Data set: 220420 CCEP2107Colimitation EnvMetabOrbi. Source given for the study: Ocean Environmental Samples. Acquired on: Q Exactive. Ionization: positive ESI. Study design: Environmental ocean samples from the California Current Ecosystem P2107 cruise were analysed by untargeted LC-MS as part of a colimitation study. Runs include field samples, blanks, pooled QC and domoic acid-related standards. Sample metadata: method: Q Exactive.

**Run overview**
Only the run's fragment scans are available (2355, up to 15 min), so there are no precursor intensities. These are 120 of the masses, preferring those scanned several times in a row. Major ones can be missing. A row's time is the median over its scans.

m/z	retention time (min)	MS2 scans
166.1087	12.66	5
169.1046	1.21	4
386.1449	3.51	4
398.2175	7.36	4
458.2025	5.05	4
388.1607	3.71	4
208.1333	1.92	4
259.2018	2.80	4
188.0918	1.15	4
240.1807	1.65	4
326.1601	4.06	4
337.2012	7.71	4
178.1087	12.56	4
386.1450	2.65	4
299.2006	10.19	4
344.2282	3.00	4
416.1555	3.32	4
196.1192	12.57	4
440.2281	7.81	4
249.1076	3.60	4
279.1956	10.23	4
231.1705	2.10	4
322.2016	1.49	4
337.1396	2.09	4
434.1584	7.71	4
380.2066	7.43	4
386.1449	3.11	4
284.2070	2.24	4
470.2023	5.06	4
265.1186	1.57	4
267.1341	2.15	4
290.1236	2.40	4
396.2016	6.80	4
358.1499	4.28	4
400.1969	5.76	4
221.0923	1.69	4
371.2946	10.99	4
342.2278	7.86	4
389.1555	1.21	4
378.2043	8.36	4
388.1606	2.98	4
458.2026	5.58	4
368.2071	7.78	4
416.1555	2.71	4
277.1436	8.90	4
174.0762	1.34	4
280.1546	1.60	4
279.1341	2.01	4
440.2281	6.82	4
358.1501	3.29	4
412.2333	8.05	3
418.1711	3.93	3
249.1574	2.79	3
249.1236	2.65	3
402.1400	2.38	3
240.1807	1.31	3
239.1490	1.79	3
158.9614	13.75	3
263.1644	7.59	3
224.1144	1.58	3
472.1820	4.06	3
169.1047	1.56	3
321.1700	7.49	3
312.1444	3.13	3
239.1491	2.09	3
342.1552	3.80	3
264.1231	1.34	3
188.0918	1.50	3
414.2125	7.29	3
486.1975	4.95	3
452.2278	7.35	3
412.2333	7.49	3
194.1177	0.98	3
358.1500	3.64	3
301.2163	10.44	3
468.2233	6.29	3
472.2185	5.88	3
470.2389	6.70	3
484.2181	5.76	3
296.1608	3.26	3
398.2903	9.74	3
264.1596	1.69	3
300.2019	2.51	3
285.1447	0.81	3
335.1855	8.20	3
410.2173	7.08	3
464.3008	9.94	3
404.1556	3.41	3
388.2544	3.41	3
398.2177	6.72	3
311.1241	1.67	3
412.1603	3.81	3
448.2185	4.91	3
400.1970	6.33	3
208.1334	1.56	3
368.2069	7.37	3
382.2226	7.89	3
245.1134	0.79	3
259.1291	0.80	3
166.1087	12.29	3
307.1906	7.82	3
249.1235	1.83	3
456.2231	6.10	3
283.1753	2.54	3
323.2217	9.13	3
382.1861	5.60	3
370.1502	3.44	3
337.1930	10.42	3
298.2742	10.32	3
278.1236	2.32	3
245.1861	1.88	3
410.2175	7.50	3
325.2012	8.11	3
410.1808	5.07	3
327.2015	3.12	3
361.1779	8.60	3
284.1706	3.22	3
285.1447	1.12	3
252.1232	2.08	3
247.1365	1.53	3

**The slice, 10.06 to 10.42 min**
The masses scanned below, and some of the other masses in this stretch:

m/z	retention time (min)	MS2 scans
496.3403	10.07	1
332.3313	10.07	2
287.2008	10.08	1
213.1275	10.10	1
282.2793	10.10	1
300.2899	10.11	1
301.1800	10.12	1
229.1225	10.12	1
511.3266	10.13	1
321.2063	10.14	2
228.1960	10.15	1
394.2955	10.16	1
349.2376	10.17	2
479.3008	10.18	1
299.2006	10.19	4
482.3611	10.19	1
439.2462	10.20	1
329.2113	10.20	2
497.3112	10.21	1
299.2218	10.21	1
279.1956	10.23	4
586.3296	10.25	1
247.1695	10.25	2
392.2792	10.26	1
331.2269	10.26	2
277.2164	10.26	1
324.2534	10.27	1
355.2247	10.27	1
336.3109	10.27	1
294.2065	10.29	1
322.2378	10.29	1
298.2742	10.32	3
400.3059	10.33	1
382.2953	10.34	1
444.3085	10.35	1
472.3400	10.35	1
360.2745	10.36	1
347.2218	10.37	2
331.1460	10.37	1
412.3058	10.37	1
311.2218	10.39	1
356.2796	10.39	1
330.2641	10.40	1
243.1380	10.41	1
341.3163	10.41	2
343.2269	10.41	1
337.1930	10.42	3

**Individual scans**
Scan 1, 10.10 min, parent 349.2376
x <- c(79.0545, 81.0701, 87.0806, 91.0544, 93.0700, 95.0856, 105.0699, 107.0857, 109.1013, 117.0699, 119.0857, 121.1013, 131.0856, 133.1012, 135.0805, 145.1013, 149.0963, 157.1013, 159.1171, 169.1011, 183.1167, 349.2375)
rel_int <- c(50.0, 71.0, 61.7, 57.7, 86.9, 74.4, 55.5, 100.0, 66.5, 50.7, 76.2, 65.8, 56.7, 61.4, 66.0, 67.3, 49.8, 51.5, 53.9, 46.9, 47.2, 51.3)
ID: C21H33O4+; most likely C21H32O4 as [M+H]+. No structure assigned.
Peak assignments: 349.2375 = C21H33O4+ (precursor); 183.1167 = C14H15+; 169.1011 = C13H13+; 159.1171 = C12H15+; 157.1013 = C12H13+; 149.0963 = C10H13O+; 145.1013 = C11H13+; 135.0805 = C9H11O+; 133.1012 = C10H13+; 131.0856 = C10H11+; 121.1013 = C9H13+; 119.0857 = C9H11+; 117.0699 = C9H9+; 109.1013 = C8H13+; 107.0857 = C8H11+; 105.0699 = C8H9+; 95.0856 = C7H11+; 93.0700 = C7H9+; 91.0544 = C7H7+; 87.0806 = C5H11O+; 81.0701 = C6H9+; 79.0545 = C6H7+

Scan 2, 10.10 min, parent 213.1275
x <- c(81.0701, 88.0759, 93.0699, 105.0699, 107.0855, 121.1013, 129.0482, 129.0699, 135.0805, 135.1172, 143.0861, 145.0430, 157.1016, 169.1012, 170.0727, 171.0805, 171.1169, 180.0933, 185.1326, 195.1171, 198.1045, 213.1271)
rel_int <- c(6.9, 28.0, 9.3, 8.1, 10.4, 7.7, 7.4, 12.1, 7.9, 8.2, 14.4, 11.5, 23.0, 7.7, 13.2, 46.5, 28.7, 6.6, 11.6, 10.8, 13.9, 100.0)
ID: Ion formula C15H17O+; adduct and structure open.
Peak assignments: 213.1271 = C15H17O+ (precursor); 198.1045 = C14H14O+•; 195.1171 = C15H15+ (H2O lost); 185.1326 = C14H17+ (CO lost); 180.0933 = C14H12+•; 171.1169 = C13H15+ (C2H2O lost); 171.0805 = C12H11O+ (C3H6 lost); 170.0727 = C12H10O+•; 169.1012 = C13H13+ (C2H4O lost); 157.1016 = C12H13+ (C3H4O lost); 143.0861 = C11H11+ (C4H6O lost); 135.0805 = C9H11O+ (C6H6 lost); 129.0699 = C10H9+ (C5H8O lost); 121.1013 = C9H13+ (C6H4O lost); 107.0855 = C8H11+; 105.0699 = C8H9+; 93.0699 = C7H9+; 81.0701 = C6H9+

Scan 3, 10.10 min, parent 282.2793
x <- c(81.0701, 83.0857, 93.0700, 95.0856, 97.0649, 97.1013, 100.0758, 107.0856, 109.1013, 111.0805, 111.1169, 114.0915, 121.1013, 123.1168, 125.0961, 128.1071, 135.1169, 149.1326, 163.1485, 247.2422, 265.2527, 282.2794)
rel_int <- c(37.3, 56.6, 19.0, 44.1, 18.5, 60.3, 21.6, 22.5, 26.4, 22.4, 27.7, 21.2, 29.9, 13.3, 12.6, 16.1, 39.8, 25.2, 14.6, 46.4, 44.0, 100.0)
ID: Ion formula C18H36NO+; adduct and structure open. Class: Fatty Acyls.
Peak assignments: 282.2794 = C18H36NO+ (precursor); 265.2527 = C18H33O+ (NH3 lost); 247.2422 = C18H31+ (H2O + NH3 lost); 149.1326 = C11H17+; 135.1169 = C10H15+; 128.1071 = C7H14NO+; 125.0961 = C8H13O+; 123.1168 = C9H15+; 121.1013 = C9H13+; 114.0915 = C6H12NO+; 111.1169 = C8H15+; 111.0805 = C7H11O+; 109.1013 = C8H13+; 107.0856 = C8H11+; 100.0758 = C5H10NO+; 97.1013 = C7H13+; 97.0649 = C6H9O+; 95.0856 = C7H11+; 93.0700 = C7H9+; 83.0857 = C6H11+; 81.0701 = C6H9+

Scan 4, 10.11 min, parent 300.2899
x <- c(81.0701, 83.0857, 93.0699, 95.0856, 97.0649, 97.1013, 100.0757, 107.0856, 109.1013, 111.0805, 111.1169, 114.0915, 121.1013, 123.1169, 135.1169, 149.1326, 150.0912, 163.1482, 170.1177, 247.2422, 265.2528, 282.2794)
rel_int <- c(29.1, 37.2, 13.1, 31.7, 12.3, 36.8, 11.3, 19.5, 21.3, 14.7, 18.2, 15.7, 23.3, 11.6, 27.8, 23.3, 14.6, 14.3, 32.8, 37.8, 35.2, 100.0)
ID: Ion formula C18H38NO2+; adduct and structure open.
Peak assignments: 282.2794 = C18H36NO+ (H2O lost); 265.2528 = C18H33O+ (H2O + NH3 lost); 247.2422 = C18H31+ (2 H2O + NH3 lost); 163.1482 = C12H19+; 149.1326 = C11H17+; 135.1169 = C10H15+; 123.1169 = C9H15+; 121.1013 = C9H13+; 114.0915 = C6H12NO+; 111.1169 = C8H15+; 111.0805 = C7H11O+; 109.1013 = C8H13+; 107.0856 = C8H11+; 100.0757 = C5H10NO+; 97.1013 = C7H13+; 97.0649 = C6H9O+; 95.0856 = C7H11+; 93.0699 = C7H9+; 83.0857 = C6H11+; 81.0701 = C6H9+

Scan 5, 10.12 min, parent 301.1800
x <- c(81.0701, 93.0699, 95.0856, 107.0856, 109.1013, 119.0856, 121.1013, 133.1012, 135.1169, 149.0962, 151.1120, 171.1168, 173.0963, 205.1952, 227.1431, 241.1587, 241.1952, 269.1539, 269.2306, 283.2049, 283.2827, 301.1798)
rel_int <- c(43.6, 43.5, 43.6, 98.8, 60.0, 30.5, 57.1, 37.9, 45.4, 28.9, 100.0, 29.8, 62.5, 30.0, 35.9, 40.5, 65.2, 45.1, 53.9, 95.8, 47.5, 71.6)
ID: Ion formula C19H25O3+; adduct and structure open.
Peak assignments: 301.1798 = C19H25O3+ (precursor); 269.1539 = C18H21O2+ (CH4O lost); 241.1587 = C17H21O+ (C2H4O2 lost); 227.1431 = C16H19O+ (C3H6O2 lost); 173.0963 = C12H13O+; 171.1168 = C13H15+; 151.1120 = C10H15O+; 149.0962 = C10H13O+; 135.1169 = C10H15+; 133.1012 = C10H13+; 121.1013 = C9H13+; 119.0856 = C9H11+; 109.1013 = C8H13+; 107.0856 = C8H11+; 95.0856 = C7H11+; 93.0699 = C7H9+; 81.0701 = C6H9+

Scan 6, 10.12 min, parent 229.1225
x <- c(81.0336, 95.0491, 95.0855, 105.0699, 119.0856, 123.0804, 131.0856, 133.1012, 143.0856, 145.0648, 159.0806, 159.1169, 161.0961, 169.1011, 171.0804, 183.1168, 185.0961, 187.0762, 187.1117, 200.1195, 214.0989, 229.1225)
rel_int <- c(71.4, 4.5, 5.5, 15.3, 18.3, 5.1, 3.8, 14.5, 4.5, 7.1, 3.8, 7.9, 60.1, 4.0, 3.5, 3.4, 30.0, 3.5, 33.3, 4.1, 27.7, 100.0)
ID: Ion formula C15H17O2+; adduct and structure open.
Peak assignments: 229.1225 = C15H17O2+ (precursor); 214.0989 = C14H14O2+•; 187.1117 = C13H15O+ (C2H2O lost); 187.0762 = C12H11O2+ (C3H6 lost); 185.0961 = C13H13O+ (C2H4O lost); 183.1168 = C14H15+ (CH2O2 lost); 171.0804 = C12H11O+ (C3H6O lost); 169.1011 = C13H13+ (C2H4O2 lost); 161.0961 = C11H13O+ (C4H4O lost); 159.1169 = C12H15+ (C3H2O2 lost); 159.0806 = C11H11O+ (C4H6O lost); 145.0648 = C10H9O+ (C5H8O lost); 143.0856 = C11H11+ (C4H6O2 lost); 133.1012 = C10H13+ (C5H4O2 lost); 131.0856 = C10H11+ (C5H6O2 lost); 123.0804 = C8H11O+; 119.0856 = C9H11+; 105.0699 = C8H9+; 95.0855 = C7H11+; 95.0491 = C6H7O+; 81.0336 = C5H5O+

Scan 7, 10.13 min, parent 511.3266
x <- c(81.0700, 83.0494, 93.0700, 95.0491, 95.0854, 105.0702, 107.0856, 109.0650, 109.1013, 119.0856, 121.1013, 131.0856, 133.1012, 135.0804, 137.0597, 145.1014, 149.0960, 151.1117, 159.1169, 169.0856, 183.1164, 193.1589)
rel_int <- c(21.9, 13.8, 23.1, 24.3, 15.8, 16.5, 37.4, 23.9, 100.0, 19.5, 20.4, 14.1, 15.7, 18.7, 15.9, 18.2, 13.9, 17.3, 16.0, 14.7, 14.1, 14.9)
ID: Ion formula C28H47O8+; adduct and structure open.
Peak assignments: 193.1589 = C13H21O+; 183.1164 = C14H15+; 169.0856 = C9H13O3+; 159.1169 = C12H15+; 151.1117 = C10H15O+; 149.0960 = C10H13O+; 145.1014 = C11H13+; 137.0597 = C8H9O2+; 135.0804 = C9H11O+; 133.1012 = C10H13+; 131.0856 = C10H11+; 121.1013 = C9H13+; 119.0856 = C9H11+; 109.1013 = C8H13+; 109.0650 = C7H9O+; 107.0856 = C8H11+; 105.0702 = C8H9+; 95.0854 = C7H11+; 95.0491 = C6H7O+; 93.0700 = C7H9+; 83.0494 = C5H7O+; 81.0700 = C6H9+

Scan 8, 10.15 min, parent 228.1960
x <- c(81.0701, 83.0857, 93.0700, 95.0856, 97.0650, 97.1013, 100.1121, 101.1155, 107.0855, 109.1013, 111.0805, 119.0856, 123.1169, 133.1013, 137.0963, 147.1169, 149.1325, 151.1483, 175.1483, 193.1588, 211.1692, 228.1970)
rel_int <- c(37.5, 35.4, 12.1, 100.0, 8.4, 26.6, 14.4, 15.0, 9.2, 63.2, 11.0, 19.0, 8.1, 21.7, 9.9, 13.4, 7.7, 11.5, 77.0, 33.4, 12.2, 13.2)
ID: Ion formula C13H26NO2+; adduct and structure open. Class: Fatty Acyls.
Peak assignments: 228.1970 = C13H26NO2+ (precursor); 211.1692 = C13H23O2+ (NH3 lost); 193.1588 = C13H21O+ (H2O + NH3 lost); 175.1483 = C13H19+ (2 H2O + NH3 lost); 151.1483 = C11H19+ (C2H7NO2 lost); 149.1325 = C11H17+; 147.1169 = C11H15+; 133.1013 = C10H13+; 123.1169 = C9H15+; 119.0856 = C9H11+; 111.0805 = C7H11O+; 109.1013 = C8H13+; 107.0855 = C8H11+; 100.1121 = C6H14N+; 97.1013 = C7H13+; 97.0650 = C6H9O+; 95.0856 = C7H11+; 93.0700 = C7H9+; 83.0857 = C6H11+; 81.0701 = C6H9+

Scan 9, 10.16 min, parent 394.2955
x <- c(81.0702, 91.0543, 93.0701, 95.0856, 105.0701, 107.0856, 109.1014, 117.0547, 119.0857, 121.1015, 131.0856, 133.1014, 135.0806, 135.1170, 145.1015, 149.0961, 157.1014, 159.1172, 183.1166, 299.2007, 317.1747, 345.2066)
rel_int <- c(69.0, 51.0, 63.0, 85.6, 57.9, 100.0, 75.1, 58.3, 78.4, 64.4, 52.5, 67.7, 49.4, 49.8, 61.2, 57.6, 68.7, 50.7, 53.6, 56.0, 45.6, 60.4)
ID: Ion formula C23H40NO4+; adduct and structure open.
Peak assignments: 299.2007 = C20H27O2+; 183.1166 = C14H15+; 159.1172 = C12H15+; 157.1014 = C12H13+; 149.0961 = C10H13O+; 145.1015 = C11H13+; 135.1170 = C10H15+; 135.0806 = C9H11O+; 133.1014 = C10H13+; 131.0856 = C10H11+; 121.1015 = C9H13+; 119.0857 = C9H11+; 117.0547 = C5H9O3+; 109.1014 = C8H13+; 107.0856 = C8H11+; 105.0701 = C8H9+; 95.0856 = C7H11+; 93.0701 = C7H9+; 91.0543 = C7H7+; 81.0702 = C6H9+

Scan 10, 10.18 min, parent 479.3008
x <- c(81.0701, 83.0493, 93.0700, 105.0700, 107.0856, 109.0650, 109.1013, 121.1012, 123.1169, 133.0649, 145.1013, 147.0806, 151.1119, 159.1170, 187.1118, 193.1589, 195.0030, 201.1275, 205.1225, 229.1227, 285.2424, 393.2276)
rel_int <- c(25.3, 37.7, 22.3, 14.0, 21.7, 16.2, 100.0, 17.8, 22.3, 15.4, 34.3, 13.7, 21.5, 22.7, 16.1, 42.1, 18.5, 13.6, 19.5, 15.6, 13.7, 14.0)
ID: Ion formula C27H43O7+; adduct and structure open.
Peak assignments: 393.2276 = C22H33O6+ (C5H10O lost); 285.2424 = C17H33O3+; 229.1227 = C15H17O2+; 205.1225 = C13H17O2+; 201.1275 = C14H17O+; 193.1589 = C13H21O+; 187.1118 = C13H15O+; 159.1170 = C12H15+; 151.1119 = C10H15O+; 147.0806 = C10H11O+; 145.1013 = C11H13+; 133.0649 = C9H9O+; 123.1169 = C9H15+; 121.1012 = C9H13+; 109.1013 = C8H13+; 109.0650 = C7H9O+; 107.0856 = C8H11+; 105.0700 = C8H9+; 93.0700 = C7H9+; 83.0493 = C5H7O+; 81.0701 = C6H9+

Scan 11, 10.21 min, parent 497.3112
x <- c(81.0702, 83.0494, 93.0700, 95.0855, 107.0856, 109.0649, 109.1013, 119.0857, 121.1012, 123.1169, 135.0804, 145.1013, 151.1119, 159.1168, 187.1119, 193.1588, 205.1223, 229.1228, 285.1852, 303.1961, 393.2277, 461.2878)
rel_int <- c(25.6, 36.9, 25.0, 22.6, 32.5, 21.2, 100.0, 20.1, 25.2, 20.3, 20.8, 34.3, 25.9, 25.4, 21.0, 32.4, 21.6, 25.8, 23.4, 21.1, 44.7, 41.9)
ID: Ion formula C27H45O8+; adduct and structure open.
Peak assignments: 393.2277 = C22H33O6+; 303.1961 = C19H27O3+; 229.1228 = C15H17O2+; 205.1223 = C13H17O2+; 193.1588 = C13H21O+; 187.1119 = C13H15O+; 159.1168 = C12H15+; 151.1119 = C10H15O+; 145.1013 = C11H13+; 135.0804 = C9H11O+; 123.1169 = C9H15+; 121.1012 = C9H13+; 119.0857 = C9H11+; 109.1013 = C8H13+; 109.0649 = C7H9O+; 107.0856 = C8H11+; 95.0855 = C7H11+; 93.0700 = C7H9+; 83.0494 = C5H7O+; 81.0702 = C6H9+

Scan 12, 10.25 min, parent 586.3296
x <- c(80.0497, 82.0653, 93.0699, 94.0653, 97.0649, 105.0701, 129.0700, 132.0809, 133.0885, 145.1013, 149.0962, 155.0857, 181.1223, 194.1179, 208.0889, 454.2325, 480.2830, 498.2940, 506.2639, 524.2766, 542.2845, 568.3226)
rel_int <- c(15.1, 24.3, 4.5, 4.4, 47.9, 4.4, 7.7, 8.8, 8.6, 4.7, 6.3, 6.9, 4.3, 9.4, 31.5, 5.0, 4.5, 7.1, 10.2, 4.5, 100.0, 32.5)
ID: Small ions: 155.0857 C12H11+, 149.0962 C10H13O+, 132.0809 C9H10N+, 129.0700 C10H9+, 97.0649 C6H9O+, 82.0653 C5H8N+, 80.0497 C5H6N+.

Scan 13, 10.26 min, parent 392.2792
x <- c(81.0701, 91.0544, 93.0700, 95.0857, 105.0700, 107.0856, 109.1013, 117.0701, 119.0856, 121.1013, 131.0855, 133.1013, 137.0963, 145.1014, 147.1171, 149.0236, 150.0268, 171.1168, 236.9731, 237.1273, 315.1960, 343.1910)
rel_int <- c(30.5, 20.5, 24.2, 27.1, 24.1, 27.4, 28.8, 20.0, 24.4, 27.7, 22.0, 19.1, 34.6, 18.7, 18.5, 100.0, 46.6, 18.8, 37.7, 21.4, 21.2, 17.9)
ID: Ion formula probably C23H38NO4+. This scan alone may not settle the call.
Peak assignments: 315.1960 = C20H27O3+; 171.1168 = C13H15+; 149.0236 = C8H5O3+; 147.1171 = C11H15+; 145.1014 = C11H13+; 137.0963 = C9H13O+; 133.1013 = C10H13+; 131.0855 = C10H11+; 121.1013 = C9H13+; 119.0856 = C9H11+; 117.0701 = C9H9+; 109.1013 = C8H13+; 107.0856 = C8H11+; 105.0700 = C8H9+; 95.0857 = C7H11+; 93.0700 = C7H9+; 91.0544 = C7H7+; 81.0701 = C6H9+

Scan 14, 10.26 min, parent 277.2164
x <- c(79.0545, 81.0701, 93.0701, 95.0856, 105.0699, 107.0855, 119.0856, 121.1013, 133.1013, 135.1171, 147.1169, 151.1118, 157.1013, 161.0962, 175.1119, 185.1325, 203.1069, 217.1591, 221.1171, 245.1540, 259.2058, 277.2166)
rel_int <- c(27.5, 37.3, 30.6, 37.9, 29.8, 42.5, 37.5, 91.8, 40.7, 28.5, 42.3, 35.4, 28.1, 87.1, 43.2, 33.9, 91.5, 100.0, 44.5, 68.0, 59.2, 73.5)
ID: Ion formula C18H29O2+; adduct and structure open. This scan alone may not settle the call.
Peak assignments: 277.2166 = C18H29O2+ (precursor); 259.2058 = C18H27O+ (H2O lost); 217.1591 = C15H21O+ (C3H8O lost); 175.1119 = C12H15O+; 161.0962 = C11H13O+; 151.1118 = C10H15O+; 147.1169 = C11H15+; 135.1171 = C10H15+; 133.1013 = C10H13+; 121.1013 = C9H13+; 119.0856 = C9H11+; 107.0855 = C8H11+; 105.0699 = C8H9+; 95.0856 = C7H11+; 93.0701 = C7H9+; 81.0701 = C6H9+; 79.0545 = C6H7+

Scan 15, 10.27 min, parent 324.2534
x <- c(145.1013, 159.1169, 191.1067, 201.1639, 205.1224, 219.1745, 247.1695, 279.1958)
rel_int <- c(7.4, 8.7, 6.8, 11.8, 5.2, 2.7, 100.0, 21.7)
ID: C19H34NO3+; most likely C19H30O3 as [M+NH4]+. No structure assigned.
Peak assignments: 279.1958 = C17H27O3+ (C2H7N lost); 247.1695 = C16H23O2+; 159.1169 = C12H15+; 145.1013 = C11H13+

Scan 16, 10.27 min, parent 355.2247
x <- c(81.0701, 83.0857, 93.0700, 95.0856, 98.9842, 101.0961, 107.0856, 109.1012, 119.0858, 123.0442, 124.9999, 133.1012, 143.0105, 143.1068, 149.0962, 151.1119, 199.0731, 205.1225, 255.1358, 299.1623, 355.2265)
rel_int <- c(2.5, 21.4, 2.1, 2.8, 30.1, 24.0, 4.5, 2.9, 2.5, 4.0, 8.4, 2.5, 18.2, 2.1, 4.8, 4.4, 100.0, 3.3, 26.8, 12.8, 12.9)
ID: C16H36O6P+; most likely C16H35O6P as [M+H]+. No structure assigned. Class: Organic phosphoric acids and derivatives.
Peak assignments: 355.2265 = C16H36O6P+ (precursor); 299.1623 = C12H28O6P+ (C4H8 lost); 255.1358 = C10H24O5P+; 199.0731 = C6H16O5P+; 151.1119 = C10H15O+; 149.0962 = C10H13O+; 143.0105 = C2H8O5P+; 124.9999 = C2H6O4P+; 123.0442 = C7H7O2+; 107.0856 = C8H11+; 101.0961 = C6H13O+; 98.9842 = H4O4P+; 83.0857 = C6H11+
Possible structures for C16H35O6P [M+H]+ (probability): CCCCOCCOP(=O)(OCCCC)OCCOCCCC (in silico) 22%; other 78%

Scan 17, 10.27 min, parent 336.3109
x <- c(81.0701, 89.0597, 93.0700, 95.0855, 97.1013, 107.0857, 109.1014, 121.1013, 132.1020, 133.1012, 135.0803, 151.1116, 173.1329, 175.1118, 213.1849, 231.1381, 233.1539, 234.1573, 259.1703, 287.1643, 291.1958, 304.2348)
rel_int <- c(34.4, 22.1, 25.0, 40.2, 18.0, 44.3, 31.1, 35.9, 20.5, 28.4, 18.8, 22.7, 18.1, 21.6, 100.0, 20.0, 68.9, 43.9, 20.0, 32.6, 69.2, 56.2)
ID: Ion formula probably C18H42NO4+. This scan alone may not settle the call.

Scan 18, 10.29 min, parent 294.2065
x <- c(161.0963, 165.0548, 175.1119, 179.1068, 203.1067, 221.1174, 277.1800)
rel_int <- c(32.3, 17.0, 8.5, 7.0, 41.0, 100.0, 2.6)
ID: Ion formula C17H28NO3+; adduct and structure open. Class: Benzene and substituted derivatives.
Peak assignments: 221.1174 = C13H17O3+ (C4H11N lost); 179.1068 = C11H15O2+; 175.1119 = C12H15O+; 165.0548 = C9H9O3+; 161.0963 = C11H13O+

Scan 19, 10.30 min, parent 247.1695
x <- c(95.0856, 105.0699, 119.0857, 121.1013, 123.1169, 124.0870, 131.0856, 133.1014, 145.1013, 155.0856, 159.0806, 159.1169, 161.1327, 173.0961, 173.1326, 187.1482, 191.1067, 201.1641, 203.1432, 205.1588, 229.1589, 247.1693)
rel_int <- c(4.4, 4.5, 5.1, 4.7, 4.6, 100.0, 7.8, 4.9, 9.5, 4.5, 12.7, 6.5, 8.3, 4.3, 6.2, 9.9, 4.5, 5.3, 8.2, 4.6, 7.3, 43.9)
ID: Ion formula C16H23O2+; adduct and structure open.

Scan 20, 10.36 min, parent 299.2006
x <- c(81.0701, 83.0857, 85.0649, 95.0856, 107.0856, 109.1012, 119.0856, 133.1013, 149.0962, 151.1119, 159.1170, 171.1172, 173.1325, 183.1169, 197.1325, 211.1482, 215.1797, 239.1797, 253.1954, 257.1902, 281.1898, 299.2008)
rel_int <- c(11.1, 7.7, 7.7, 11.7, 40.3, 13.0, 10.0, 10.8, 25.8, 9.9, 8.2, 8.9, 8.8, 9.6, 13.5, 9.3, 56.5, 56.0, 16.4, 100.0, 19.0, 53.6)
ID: Ion formula C20H27O2+; adduct and structure open.
Peak assignments: 299.2008 = C20H27O2+ (precursor); 281.1898 = C20H25O+ (H2O lost); 257.1902 = C18H25O+ (C2H2O lost); 253.1954 = C19H25+ (CH2O2 lost); 239.1797 = C18H23+ (C2H4O2 lost); 215.1797 = C16H23+ (C4H4O2 lost); 211.1482 = C16H19+ (C4H8O2 lost); 197.1325 = C15H17+; 183.1169 = C14H15+; 173.1325 = C13H17+; 171.1172 = C13H15+; 159.1170 = C12H15+; 151.1119 = C10H15O+; 149.0962 = C10H13O+; 133.1013 = C10H13+; 119.0856 = C9H11+; 109.1012 = C8H13+; 107.0856 = C8H11+; 95.0856 = C7H11+; 85.0649 = C5H9O+; 83.0857 = C6H11+; 81.0701 = C6H9+

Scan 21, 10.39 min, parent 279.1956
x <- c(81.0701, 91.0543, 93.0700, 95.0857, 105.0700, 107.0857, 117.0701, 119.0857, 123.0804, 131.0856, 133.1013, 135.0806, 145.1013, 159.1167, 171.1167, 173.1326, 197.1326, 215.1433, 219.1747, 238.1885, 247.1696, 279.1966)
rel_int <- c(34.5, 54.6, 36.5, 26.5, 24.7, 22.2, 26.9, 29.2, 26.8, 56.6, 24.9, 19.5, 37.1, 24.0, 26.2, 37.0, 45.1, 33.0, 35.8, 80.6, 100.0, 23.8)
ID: Ion formula C17H27O3+; adduct and structure open.
Peak assignments: 279.1966 = C17H27O3+ (precursor); 247.1696 = C16H23O2+ (CH4O lost); 219.1747 = C15H23O+ (C2H4O2 lost); 215.1433 = C15H19O+; 197.1326 = C15H17+; 173.1326 = C13H17+; 159.1167 = C12H15+; 145.1013 = C11H13+; 135.0806 = C9H11O+; 133.1013 = C10H13+; 131.0856 = C10H11+; 123.0804 = C8H11O+; 119.0857 = C9H11+; 117.0701 = C9H9+; 107.0857 = C8H11+; 105.0700 = C8H9+; 95.0857 = C7H11+; 93.0700 = C7H9+; 91.0543 = C7H7+; 81.0701 = C6H9+

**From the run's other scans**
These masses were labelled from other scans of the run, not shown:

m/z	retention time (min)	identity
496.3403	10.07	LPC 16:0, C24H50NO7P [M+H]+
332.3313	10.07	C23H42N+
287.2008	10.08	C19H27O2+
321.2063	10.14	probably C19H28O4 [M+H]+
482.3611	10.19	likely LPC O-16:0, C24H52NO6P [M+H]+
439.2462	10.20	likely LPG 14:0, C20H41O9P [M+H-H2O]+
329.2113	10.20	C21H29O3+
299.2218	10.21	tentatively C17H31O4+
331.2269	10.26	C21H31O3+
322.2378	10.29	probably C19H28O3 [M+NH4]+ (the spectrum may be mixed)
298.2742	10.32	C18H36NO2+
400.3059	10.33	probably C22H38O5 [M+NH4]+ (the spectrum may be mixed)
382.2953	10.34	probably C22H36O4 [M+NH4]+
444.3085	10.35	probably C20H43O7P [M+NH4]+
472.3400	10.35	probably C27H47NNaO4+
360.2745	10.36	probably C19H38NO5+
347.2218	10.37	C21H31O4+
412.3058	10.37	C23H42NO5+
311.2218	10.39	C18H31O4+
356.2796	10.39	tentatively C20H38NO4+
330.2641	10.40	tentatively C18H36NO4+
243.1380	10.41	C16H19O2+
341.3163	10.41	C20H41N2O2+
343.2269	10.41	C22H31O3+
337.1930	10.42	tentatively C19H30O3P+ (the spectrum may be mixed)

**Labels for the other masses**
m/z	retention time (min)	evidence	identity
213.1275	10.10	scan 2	C15H17O+
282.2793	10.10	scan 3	C18H36NO+
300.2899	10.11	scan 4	C18H38NO2+
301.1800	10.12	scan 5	C19H25O3+
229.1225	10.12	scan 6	C15H17O2+
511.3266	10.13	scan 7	C28H47O8+
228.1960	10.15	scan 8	C13H26NO2+
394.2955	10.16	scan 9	C23H40NO4+
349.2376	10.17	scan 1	probably C21H32O4 [M+H]+
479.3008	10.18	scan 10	C27H43O7+
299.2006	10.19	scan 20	C20H27O2+
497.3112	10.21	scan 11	C27H45O8+
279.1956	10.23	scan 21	C17H27O3+
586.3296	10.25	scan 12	unlabelled
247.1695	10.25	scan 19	probably C16H23O2+
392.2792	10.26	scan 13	tentatively C23H38NO4+
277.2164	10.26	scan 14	probably C18H29O2+
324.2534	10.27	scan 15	probably C19H30O3 [M+NH4]+
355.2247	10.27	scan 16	probably C16H35O6P [M+H]+
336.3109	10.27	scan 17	tentatively C18H42NO4+
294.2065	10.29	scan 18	C17H28NO3+
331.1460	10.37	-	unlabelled